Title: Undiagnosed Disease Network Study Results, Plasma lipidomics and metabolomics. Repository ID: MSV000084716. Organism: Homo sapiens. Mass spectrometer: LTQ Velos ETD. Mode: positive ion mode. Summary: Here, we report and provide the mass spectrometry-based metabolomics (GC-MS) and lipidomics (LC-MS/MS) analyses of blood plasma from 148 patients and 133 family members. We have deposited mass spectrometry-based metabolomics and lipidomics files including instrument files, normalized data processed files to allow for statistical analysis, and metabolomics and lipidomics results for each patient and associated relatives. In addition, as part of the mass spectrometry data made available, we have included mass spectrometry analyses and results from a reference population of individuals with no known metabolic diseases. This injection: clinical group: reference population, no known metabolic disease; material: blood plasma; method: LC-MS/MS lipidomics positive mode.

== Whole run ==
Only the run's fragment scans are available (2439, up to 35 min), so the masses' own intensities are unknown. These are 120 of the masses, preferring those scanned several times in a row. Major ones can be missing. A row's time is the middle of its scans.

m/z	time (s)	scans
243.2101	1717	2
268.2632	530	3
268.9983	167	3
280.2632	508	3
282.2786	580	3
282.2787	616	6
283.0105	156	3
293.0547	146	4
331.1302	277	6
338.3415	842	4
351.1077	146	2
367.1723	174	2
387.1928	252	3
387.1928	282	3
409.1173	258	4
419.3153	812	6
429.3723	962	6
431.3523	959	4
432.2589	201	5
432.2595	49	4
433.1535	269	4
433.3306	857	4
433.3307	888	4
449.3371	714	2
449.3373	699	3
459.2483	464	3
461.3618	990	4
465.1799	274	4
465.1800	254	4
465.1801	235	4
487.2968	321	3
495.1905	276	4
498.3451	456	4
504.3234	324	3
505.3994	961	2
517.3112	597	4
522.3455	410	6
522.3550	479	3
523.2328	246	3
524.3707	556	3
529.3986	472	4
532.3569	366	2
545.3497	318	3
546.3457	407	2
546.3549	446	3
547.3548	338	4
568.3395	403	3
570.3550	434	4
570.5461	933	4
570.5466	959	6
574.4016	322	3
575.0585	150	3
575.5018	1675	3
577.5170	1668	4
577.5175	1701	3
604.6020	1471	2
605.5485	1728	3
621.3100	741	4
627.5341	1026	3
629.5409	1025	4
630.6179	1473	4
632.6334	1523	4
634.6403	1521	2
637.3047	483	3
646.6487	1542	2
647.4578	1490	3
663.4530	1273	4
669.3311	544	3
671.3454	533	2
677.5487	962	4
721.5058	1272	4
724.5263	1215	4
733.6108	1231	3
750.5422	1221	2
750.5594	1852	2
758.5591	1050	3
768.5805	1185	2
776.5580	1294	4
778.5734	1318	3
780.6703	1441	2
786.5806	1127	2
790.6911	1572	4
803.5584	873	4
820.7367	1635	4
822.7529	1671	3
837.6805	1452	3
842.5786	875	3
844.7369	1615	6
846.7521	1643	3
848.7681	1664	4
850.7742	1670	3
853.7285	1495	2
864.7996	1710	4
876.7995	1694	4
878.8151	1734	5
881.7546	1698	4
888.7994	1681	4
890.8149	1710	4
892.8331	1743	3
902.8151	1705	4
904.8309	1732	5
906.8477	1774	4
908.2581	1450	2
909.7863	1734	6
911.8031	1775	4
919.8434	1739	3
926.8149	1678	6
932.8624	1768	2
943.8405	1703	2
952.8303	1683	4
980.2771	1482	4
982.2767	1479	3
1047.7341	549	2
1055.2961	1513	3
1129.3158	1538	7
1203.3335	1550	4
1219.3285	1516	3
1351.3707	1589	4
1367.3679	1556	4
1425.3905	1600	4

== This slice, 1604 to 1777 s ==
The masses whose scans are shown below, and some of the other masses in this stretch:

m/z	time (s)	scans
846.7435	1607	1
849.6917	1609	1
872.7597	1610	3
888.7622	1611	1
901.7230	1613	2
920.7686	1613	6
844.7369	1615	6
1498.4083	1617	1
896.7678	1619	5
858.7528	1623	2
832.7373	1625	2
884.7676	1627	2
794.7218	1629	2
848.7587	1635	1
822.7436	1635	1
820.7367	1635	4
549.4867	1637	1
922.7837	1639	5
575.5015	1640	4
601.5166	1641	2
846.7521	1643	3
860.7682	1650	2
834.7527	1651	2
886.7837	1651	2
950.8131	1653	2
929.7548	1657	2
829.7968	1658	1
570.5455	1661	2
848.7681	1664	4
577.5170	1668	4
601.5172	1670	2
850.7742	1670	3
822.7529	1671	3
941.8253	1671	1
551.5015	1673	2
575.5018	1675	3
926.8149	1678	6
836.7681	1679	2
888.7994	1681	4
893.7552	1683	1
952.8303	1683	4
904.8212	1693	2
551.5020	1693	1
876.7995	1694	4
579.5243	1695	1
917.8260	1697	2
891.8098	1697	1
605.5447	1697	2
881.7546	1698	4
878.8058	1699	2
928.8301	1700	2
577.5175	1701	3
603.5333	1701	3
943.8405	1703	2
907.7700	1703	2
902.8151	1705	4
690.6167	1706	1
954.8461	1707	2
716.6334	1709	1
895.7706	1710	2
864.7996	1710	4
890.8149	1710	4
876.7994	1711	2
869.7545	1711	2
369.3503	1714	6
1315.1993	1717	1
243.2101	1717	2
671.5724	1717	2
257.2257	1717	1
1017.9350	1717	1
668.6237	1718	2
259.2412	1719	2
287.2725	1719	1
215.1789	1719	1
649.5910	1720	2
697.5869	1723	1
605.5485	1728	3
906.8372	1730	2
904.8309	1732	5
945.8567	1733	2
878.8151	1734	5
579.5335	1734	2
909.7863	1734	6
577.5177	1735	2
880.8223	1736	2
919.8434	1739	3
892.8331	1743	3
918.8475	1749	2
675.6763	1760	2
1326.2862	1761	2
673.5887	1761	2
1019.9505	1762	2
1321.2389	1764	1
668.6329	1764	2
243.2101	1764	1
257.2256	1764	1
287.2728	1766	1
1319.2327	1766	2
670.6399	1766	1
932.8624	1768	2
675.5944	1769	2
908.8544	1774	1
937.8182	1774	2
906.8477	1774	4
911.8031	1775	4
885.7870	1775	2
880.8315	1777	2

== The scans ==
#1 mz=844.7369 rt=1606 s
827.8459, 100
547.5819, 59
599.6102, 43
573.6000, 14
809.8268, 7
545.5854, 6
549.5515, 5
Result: Best ion formula, uncertain: C53H98NO6+. This scan alone may not settle the call.

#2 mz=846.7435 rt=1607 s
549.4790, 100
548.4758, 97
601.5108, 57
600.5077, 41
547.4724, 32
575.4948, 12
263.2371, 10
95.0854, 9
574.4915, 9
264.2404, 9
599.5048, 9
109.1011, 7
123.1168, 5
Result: Ion formula C53H98NO6+; adduct and structure open. The selected precursor is its M+2 isotope peak.

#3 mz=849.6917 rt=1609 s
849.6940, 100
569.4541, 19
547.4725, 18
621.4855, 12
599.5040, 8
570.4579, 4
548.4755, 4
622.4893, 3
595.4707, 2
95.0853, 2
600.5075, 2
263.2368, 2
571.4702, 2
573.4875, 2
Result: Best ion formula, uncertain: C53H94NaO6+.

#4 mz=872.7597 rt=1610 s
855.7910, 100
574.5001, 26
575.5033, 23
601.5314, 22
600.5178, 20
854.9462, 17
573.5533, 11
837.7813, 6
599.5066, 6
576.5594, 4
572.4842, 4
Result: Ion formula C55H100NO6+; adduct and structure open. The selected precursor is its M+2 isotope peak.

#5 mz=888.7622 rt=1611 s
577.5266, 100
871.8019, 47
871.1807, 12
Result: Ion formula C55H102NO7+; adduct and structure open. This scan alone may not settle the call.

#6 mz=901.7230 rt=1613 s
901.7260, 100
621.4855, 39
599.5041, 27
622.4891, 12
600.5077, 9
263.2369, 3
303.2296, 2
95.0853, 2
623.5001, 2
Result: Best ion formula, uncertain: C57H98NaO6+.

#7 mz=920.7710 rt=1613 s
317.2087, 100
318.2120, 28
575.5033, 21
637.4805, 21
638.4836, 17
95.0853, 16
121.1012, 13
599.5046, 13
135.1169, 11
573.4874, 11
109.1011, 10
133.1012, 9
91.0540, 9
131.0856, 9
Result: Ion formula C59H102NO6+; adduct and structure open.

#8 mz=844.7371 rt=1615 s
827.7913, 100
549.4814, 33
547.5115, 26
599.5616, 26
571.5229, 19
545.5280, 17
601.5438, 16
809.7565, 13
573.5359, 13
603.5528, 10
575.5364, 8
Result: Best ion formula, uncertain: C53H98NO6+. Much of the strong signal is not assigned to this ion.

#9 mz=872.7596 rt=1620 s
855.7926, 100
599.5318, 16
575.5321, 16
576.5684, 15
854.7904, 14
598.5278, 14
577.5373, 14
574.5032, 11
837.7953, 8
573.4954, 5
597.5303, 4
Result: Ion formula C55H100NO6+; adduct and structure open. The selected precursor is its M+2 isotope peak.

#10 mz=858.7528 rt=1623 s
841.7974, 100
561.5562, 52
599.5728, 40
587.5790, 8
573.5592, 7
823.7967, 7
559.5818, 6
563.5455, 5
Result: Best ion formula, uncertain: C54H100NO6+. This scan alone may not settle the call. Much of the strong signal is not assigned to this ion.

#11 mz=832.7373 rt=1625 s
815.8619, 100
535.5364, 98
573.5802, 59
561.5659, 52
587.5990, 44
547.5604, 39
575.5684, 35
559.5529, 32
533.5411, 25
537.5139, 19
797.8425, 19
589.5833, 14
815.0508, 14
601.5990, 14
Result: Best ion formula, uncertain: C52H98NO6+. This scan alone may not settle the call.

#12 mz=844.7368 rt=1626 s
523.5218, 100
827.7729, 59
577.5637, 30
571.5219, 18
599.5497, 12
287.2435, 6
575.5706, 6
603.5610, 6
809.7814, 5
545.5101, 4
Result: Best ion formula, uncertain: C53H98NO6+.

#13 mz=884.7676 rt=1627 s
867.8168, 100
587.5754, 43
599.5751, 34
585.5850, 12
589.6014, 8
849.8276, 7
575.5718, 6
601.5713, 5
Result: Ion formula C56H102NO6+; adduct and structure open. Much of the strong signal is not assigned to this ion.

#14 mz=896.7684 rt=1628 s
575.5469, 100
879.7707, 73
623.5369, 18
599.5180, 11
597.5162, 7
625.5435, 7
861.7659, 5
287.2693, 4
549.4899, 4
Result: Ion formula C57H102NO6+; adduct and structure open.

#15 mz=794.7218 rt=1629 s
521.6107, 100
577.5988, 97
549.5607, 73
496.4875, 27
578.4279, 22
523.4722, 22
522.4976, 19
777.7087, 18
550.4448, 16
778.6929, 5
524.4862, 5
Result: Best ion formula, uncertain: C49H96NO6+.

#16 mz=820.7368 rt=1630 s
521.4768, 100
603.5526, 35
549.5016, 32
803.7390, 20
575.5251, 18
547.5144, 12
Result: Ion formula C51H98NO6+; adduct and structure open. This scan alone may not settle the call.

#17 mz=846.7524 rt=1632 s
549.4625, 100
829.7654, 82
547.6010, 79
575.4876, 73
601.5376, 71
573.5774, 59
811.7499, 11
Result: Best ion formula, uncertain: C53H100NO6+.

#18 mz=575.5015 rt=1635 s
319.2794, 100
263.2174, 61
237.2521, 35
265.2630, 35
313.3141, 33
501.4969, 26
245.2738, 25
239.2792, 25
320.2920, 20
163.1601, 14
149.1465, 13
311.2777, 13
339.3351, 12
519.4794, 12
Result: Ion formula C37H67O4+; adduct and structure open. This scan alone may not settle the call.

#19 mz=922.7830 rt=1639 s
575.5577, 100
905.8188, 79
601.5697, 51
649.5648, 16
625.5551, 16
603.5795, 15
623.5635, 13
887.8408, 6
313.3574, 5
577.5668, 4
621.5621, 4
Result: Best ion formula, uncertain: C59H104NO6+.

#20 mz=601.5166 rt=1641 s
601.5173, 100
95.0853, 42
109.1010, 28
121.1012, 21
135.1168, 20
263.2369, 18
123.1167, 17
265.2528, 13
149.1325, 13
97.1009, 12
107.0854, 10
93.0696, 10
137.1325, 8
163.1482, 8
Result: C39H69O4+; most likely C39H70O5 as [M+H-H2O]+. No structure assigned. Confidence 0.85.

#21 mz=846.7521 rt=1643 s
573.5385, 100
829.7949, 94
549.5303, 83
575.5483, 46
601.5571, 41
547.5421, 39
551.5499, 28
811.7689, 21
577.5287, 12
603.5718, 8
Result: Ion formula C53H100NO6+; adduct and structure open. This scan alone may not settle the call.

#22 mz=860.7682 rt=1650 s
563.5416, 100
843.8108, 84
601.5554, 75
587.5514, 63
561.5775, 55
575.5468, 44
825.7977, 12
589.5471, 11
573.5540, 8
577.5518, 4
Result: Ion formula C54H102NO6+; adduct and structure open. This scan alone may not settle the call.

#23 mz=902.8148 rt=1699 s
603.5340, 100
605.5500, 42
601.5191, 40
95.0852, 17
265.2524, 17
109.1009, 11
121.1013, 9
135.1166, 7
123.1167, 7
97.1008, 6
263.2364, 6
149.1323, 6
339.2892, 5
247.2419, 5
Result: triacylglycerol; TG 54:3; C57H104O6; [M+NH4]+.

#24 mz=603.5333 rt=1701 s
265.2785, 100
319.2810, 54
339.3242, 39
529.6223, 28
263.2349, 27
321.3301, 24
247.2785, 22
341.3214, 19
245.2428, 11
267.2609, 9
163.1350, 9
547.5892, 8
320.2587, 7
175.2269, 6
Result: Best ion formula, uncertain: C39H71O4+.

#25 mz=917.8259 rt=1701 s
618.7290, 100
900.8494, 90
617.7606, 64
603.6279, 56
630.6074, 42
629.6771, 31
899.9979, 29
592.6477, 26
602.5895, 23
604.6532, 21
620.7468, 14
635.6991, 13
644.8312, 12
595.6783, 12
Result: Best ion formula, uncertain: C57H109N2O6+. This ion alone may not settle the call.

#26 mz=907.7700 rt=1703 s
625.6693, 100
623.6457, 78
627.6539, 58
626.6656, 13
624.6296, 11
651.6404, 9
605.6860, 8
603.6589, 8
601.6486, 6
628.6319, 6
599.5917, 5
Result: Elutes with scan 23, and the two masses fit one molecule, C57H104O6, as [M+NH4]+ there and [M+Na]+ here. So this ion is probably C57H104NaO6+.

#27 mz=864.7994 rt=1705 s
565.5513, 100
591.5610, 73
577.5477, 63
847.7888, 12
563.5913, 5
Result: Ion formula C54H106NO6+; adduct and structure open. This scan alone may not settle the call.

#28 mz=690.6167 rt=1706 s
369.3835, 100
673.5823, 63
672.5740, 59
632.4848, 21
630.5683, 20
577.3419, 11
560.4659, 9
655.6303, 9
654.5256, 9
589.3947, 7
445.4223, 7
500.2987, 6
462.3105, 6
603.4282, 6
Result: Best ion formula, uncertain: C47H80NO2+.

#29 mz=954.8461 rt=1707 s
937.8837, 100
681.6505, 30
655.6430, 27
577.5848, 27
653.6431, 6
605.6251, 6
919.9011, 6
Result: Ion formula C61H112NO6+; adduct and structure open. This scan alone may not settle the call. Much of the strong signal is not assigned to this ion.

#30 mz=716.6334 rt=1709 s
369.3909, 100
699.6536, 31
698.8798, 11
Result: Best ion formula, uncertain: C49H82NO2+. This scan alone may not settle the call. Much of the strong signal is not assigned to this ion.

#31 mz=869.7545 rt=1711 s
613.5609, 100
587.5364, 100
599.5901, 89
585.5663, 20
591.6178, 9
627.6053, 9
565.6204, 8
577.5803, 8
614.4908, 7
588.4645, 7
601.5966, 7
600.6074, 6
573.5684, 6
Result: Ion formula C54H102NaO6+; adduct and structure open. This scan alone may not settle the call.

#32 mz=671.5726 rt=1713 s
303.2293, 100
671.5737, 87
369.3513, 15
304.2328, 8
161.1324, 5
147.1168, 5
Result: C45H76O2, [M+Na]+: CE 18:2 or an isomer (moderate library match). Compound class: cholesteryl ester.

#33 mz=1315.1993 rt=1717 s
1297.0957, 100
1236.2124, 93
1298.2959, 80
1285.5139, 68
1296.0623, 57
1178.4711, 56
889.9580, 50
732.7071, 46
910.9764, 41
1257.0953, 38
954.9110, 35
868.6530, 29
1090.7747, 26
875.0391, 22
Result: Best ion formula, uncertain: C90H156NO4+. This ion alone may not settle the call.

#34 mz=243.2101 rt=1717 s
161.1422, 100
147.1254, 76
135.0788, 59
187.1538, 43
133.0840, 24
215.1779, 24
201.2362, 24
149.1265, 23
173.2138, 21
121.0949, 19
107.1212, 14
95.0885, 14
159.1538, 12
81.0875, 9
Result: Mass differences fit C2H4 to 215.1779. Ion formula C18H27+; adduct and structure open. This scan alone may not settle the call. Much of the strong signal is not assigned to this ion.

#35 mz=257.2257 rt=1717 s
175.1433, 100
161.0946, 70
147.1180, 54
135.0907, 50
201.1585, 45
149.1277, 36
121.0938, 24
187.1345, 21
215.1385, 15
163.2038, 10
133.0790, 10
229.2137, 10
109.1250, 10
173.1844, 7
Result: Ion formula C19H29+; adduct and structure open. This scan alone may not settle the call. Much of the strong signal is not assigned to this ion.

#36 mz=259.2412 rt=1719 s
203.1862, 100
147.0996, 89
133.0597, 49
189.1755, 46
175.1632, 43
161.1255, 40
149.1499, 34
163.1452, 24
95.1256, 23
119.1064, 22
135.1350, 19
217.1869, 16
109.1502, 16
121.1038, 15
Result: Ion formula C19H31+; adduct and structure open. This scan alone may not settle the call. Much of the strong signal is not assigned to this ion.

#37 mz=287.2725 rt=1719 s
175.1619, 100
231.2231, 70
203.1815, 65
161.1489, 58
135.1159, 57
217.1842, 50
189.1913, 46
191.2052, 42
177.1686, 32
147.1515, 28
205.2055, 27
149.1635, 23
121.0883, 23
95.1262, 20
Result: Ion formula C21H35+; adduct and structure open. This scan alone may not settle the call. Much of the strong signal is not assigned to this ion.

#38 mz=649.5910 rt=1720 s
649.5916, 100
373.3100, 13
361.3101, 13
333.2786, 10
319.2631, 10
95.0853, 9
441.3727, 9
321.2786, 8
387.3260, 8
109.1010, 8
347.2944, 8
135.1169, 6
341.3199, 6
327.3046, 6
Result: Elutes with scan 32, and the two masses fit one molecule, C45H76O2, as [M+Na]+ there and [M+H]+ here. Tentatively the lipid CE 18:2 (C45H76O2, [M+H]+). Confidence 0.51.

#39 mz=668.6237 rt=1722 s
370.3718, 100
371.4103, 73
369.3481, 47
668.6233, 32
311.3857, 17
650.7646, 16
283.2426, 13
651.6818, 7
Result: Best ion formula, uncertain: C45H80NO2+. The selected precursor is its M+2 isotope peak.

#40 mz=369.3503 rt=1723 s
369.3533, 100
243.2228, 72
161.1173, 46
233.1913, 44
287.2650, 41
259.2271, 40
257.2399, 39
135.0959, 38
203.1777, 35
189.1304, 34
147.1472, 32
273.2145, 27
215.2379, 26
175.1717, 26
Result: Best ion formula, uncertain: C27H45+. This scan alone may not settle the call. Much of the strong signal is not assigned to this ion.

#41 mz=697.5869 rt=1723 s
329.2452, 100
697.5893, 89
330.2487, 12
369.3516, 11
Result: C47H78NaO2+; most likely C47H78O2 as [M+Na]+. No structure assigned. Confidence 0.95. Class: Steroids and steroid derivatives.

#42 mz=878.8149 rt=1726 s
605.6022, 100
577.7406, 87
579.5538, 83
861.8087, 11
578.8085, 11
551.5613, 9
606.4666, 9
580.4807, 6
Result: Best ion formula, uncertain: C55H108NO6+.

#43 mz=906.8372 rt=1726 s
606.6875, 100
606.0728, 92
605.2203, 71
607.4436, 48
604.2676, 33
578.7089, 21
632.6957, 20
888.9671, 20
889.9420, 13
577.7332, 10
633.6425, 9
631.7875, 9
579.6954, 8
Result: Best ion formula, uncertain: C57H110NO6+. The selected precursor is its M+2 isotope peak.

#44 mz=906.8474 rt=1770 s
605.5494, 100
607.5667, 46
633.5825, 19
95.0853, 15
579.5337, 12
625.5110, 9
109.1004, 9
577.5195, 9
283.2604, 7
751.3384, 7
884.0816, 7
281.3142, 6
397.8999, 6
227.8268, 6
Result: [M+NH4]+ of TG 54:1, C57H108O6 (rule-based lipid annotation).

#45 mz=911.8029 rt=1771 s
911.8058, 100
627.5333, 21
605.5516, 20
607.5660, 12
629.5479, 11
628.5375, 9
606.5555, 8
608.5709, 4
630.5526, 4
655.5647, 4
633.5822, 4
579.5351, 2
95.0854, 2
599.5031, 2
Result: Elutes with scan 44, and the two masses fit one molecule, C57H108O6, as [M+NH4]+ there and [M+Na]+ here. So this ion is probably C57H108NaO6+.

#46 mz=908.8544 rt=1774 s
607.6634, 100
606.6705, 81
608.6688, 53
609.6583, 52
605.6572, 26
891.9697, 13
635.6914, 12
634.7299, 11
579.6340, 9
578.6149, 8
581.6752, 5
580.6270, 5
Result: Best ion formula, uncertain: C57H112NO6+. The selected precursor is its M+2 isotope peak. Confidence 0.69.

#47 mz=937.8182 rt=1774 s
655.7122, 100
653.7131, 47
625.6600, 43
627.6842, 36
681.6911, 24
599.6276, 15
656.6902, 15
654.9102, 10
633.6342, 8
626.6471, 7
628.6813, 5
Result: C59H110NaO6+; most likely C59H110O6 as [M+Na]+. No structure assigned. Confidence 0.83. Class: Glycerolipids. This scan alone may not settle the call.

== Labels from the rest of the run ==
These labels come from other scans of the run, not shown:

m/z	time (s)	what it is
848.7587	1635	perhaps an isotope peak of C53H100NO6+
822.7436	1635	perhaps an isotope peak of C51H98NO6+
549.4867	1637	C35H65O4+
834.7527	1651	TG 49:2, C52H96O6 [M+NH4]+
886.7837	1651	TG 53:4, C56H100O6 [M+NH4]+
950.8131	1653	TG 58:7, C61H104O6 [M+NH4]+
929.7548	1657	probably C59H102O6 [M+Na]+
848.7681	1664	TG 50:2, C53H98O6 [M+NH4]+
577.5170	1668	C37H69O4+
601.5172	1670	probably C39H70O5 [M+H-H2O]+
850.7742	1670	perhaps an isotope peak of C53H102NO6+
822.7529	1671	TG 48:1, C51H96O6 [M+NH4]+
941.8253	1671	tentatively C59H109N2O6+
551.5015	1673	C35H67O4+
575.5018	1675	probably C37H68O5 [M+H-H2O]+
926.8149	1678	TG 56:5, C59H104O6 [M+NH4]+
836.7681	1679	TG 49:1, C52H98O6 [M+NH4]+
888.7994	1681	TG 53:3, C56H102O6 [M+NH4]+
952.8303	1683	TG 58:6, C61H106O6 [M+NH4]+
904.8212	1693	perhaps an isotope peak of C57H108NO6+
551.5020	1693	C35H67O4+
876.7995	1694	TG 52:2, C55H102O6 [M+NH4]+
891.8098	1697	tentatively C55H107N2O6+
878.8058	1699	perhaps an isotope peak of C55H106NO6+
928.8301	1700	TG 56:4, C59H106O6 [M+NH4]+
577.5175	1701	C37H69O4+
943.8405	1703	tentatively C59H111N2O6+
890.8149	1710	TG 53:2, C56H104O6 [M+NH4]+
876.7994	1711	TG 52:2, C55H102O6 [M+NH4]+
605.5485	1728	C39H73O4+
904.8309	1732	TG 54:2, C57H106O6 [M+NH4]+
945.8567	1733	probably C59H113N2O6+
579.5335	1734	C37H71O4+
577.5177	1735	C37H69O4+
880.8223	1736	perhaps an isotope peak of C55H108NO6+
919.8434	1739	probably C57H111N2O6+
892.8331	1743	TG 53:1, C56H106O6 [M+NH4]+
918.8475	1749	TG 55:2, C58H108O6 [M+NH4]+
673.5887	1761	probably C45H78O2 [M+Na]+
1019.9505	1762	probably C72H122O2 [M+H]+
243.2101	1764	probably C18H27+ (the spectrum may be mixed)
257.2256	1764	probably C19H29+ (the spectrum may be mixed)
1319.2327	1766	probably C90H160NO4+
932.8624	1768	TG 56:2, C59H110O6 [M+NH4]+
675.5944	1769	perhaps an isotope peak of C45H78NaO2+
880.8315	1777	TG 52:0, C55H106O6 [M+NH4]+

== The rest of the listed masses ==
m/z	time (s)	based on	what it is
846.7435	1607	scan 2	perhaps an isotope peak of C53H98NO6+
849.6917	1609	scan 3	tentatively C53H94NaO6+
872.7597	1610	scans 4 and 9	perhaps an isotope peak of C55H100NO6+
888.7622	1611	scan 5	probably C55H102NO7+
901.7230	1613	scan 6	tentatively C57H98NaO6+
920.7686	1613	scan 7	probably C59H102NO6+
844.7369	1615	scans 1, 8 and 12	tentatively C53H98NO6+
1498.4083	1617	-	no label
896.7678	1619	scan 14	probably C57H102NO6+
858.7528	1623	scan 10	tentatively C54H100NO6+ (the spectrum may be mixed)
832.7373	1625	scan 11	tentatively C52H98NO6+
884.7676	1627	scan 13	probably C56H102NO6+ (the spectrum may be mixed)
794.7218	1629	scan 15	tentatively C49H96NO6+
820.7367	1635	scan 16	probably C51H98NO6+
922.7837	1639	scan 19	tentatively C59H104NO6+
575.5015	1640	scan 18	probably C37H67O4+
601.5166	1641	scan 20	probably C39H70O5 [M+H-H2O]+
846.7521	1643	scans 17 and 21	tentatively C53H100NO6+
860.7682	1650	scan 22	probably C54H102NO6+
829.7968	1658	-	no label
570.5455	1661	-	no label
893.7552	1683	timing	probably [M+Na]+ of the molecule that gives 888.7994 (TG 53:3)
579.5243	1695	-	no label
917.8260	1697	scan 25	tentatively C57H109N2O6+
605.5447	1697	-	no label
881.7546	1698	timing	probably [M+Na]+ of the molecule that gives 876.7995 (TG 52:2)
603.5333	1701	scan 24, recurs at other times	tentatively C39H71O4+ (perhaps background, or a peak's tail)
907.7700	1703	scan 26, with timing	probably [M+Na]+ of the molecule that gives 902.8151 (TG 54:3)
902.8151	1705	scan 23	TG 54:3, C57H104O6 [M+NH4]+
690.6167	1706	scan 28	tentatively C47H80NO2+
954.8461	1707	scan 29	probably C61H112NO6+ (the spectrum may be mixed)
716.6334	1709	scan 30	tentatively C49H82NO2+ (the spectrum may be mixed)
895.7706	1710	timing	probably [M+Na]+ of the molecule that gives 890.8149 (TG 53:2)
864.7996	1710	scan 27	probably C54H106NO6+
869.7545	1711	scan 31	probably C54H102NaO6+
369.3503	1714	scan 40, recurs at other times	tentatively C27H45+ (the spectrum may be mixed) (perhaps background, or a peak's tail)
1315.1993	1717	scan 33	tentatively C90H156NO4+
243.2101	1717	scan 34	probably C18H27+ (the spectrum may be mixed)
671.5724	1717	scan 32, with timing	probably [M+Na]+ of the molecule that gives 649.5910 (tentatively CE 18:2)
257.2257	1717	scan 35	probably C19H29+ (the spectrum may be mixed)
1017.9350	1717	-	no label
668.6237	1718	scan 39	perhaps an isotope peak of C45H80NO2+
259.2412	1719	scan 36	probably C19H31+ (the spectrum may be mixed)
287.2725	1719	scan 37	probably C21H35+ (the spectrum may be mixed)
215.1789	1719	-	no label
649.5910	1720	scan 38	tentatively CE 18:2, C45H76O2 [M+H]+
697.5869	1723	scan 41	probably C47H78O2 [M+Na]+
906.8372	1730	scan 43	perhaps an isotope peak of C57H110NO6+
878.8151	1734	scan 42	tentatively C55H108NO6+
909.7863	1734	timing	probably [M+Na]+ of the molecule that gives 904.8309 (TG 54:2)
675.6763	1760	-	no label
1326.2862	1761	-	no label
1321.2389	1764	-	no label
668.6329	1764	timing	probably [M+NH4]+ of the molecule that gives 673.5887 (C45H78O2)
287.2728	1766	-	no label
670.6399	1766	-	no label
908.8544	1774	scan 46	perhaps an isotope peak of C57H112NO6+
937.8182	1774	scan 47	probably C59H110O6 [M+Na]+
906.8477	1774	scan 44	TG 54:1, C57H108O6 [M+NH4]+
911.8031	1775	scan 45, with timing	probably [M+Na]+ of the molecule that gives 906.8477 (TG 54:1)
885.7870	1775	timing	probably [M+Na]+ of the molecule that gives 880.8315 (TG 52:0)

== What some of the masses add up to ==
- At 1681 s, 2 masses probably come from one molecule, TG 53:3 (C56H102O6): 888.7994 [M+NH4]+ and 893.7552 [M+Na]+.
- At 1694 s, 2 masses probably come from one molecule, TG 52:2 (C55H102O6): 876.7995 [M+NH4]+ and 881.7546 [M+Na]+.
- At 1705 s, 2 masses probably come from one molecule, TG 54:3 (C57H104O6): 902.8151 [M+NH4]+ and 907.7700 [M+Na]+.
- At 1710 s, 2 masses probably come from one molecule, TG 53:2 (C56H104O6): 890.8149 [M+NH4]+ and 895.7706 [M+Na]+.
- At 1720 s, 2 masses probably come from one molecule, tentatively CE 18:2 (C45H76O2): 649.5910 [M+H]+ and 671.5724 [M+Na]+.
- At 1732 s, 2 masses probably come from one molecule, TG 54:2 (C57H106O6): 904.8309 [M+NH4]+ and 909.7863 [M+Na]+.
- At 1761 s, 2 masses probably come from one molecule, C45H78O2: 673.5887 [M+Na]+ and 668.6329 [M+NH4]+.
- At 1774 s, 2 masses probably come from one molecule, TG 54:1 (C57H108O6): 906.8477 [M+NH4]+ and 911.8031 [M+Na]+.
- At 1777 s, 2 masses probably come from one molecule, TG 52:0 (C55H106O6): 880.8315 [M+NH4]+ and 885.7870 [M+Na]+.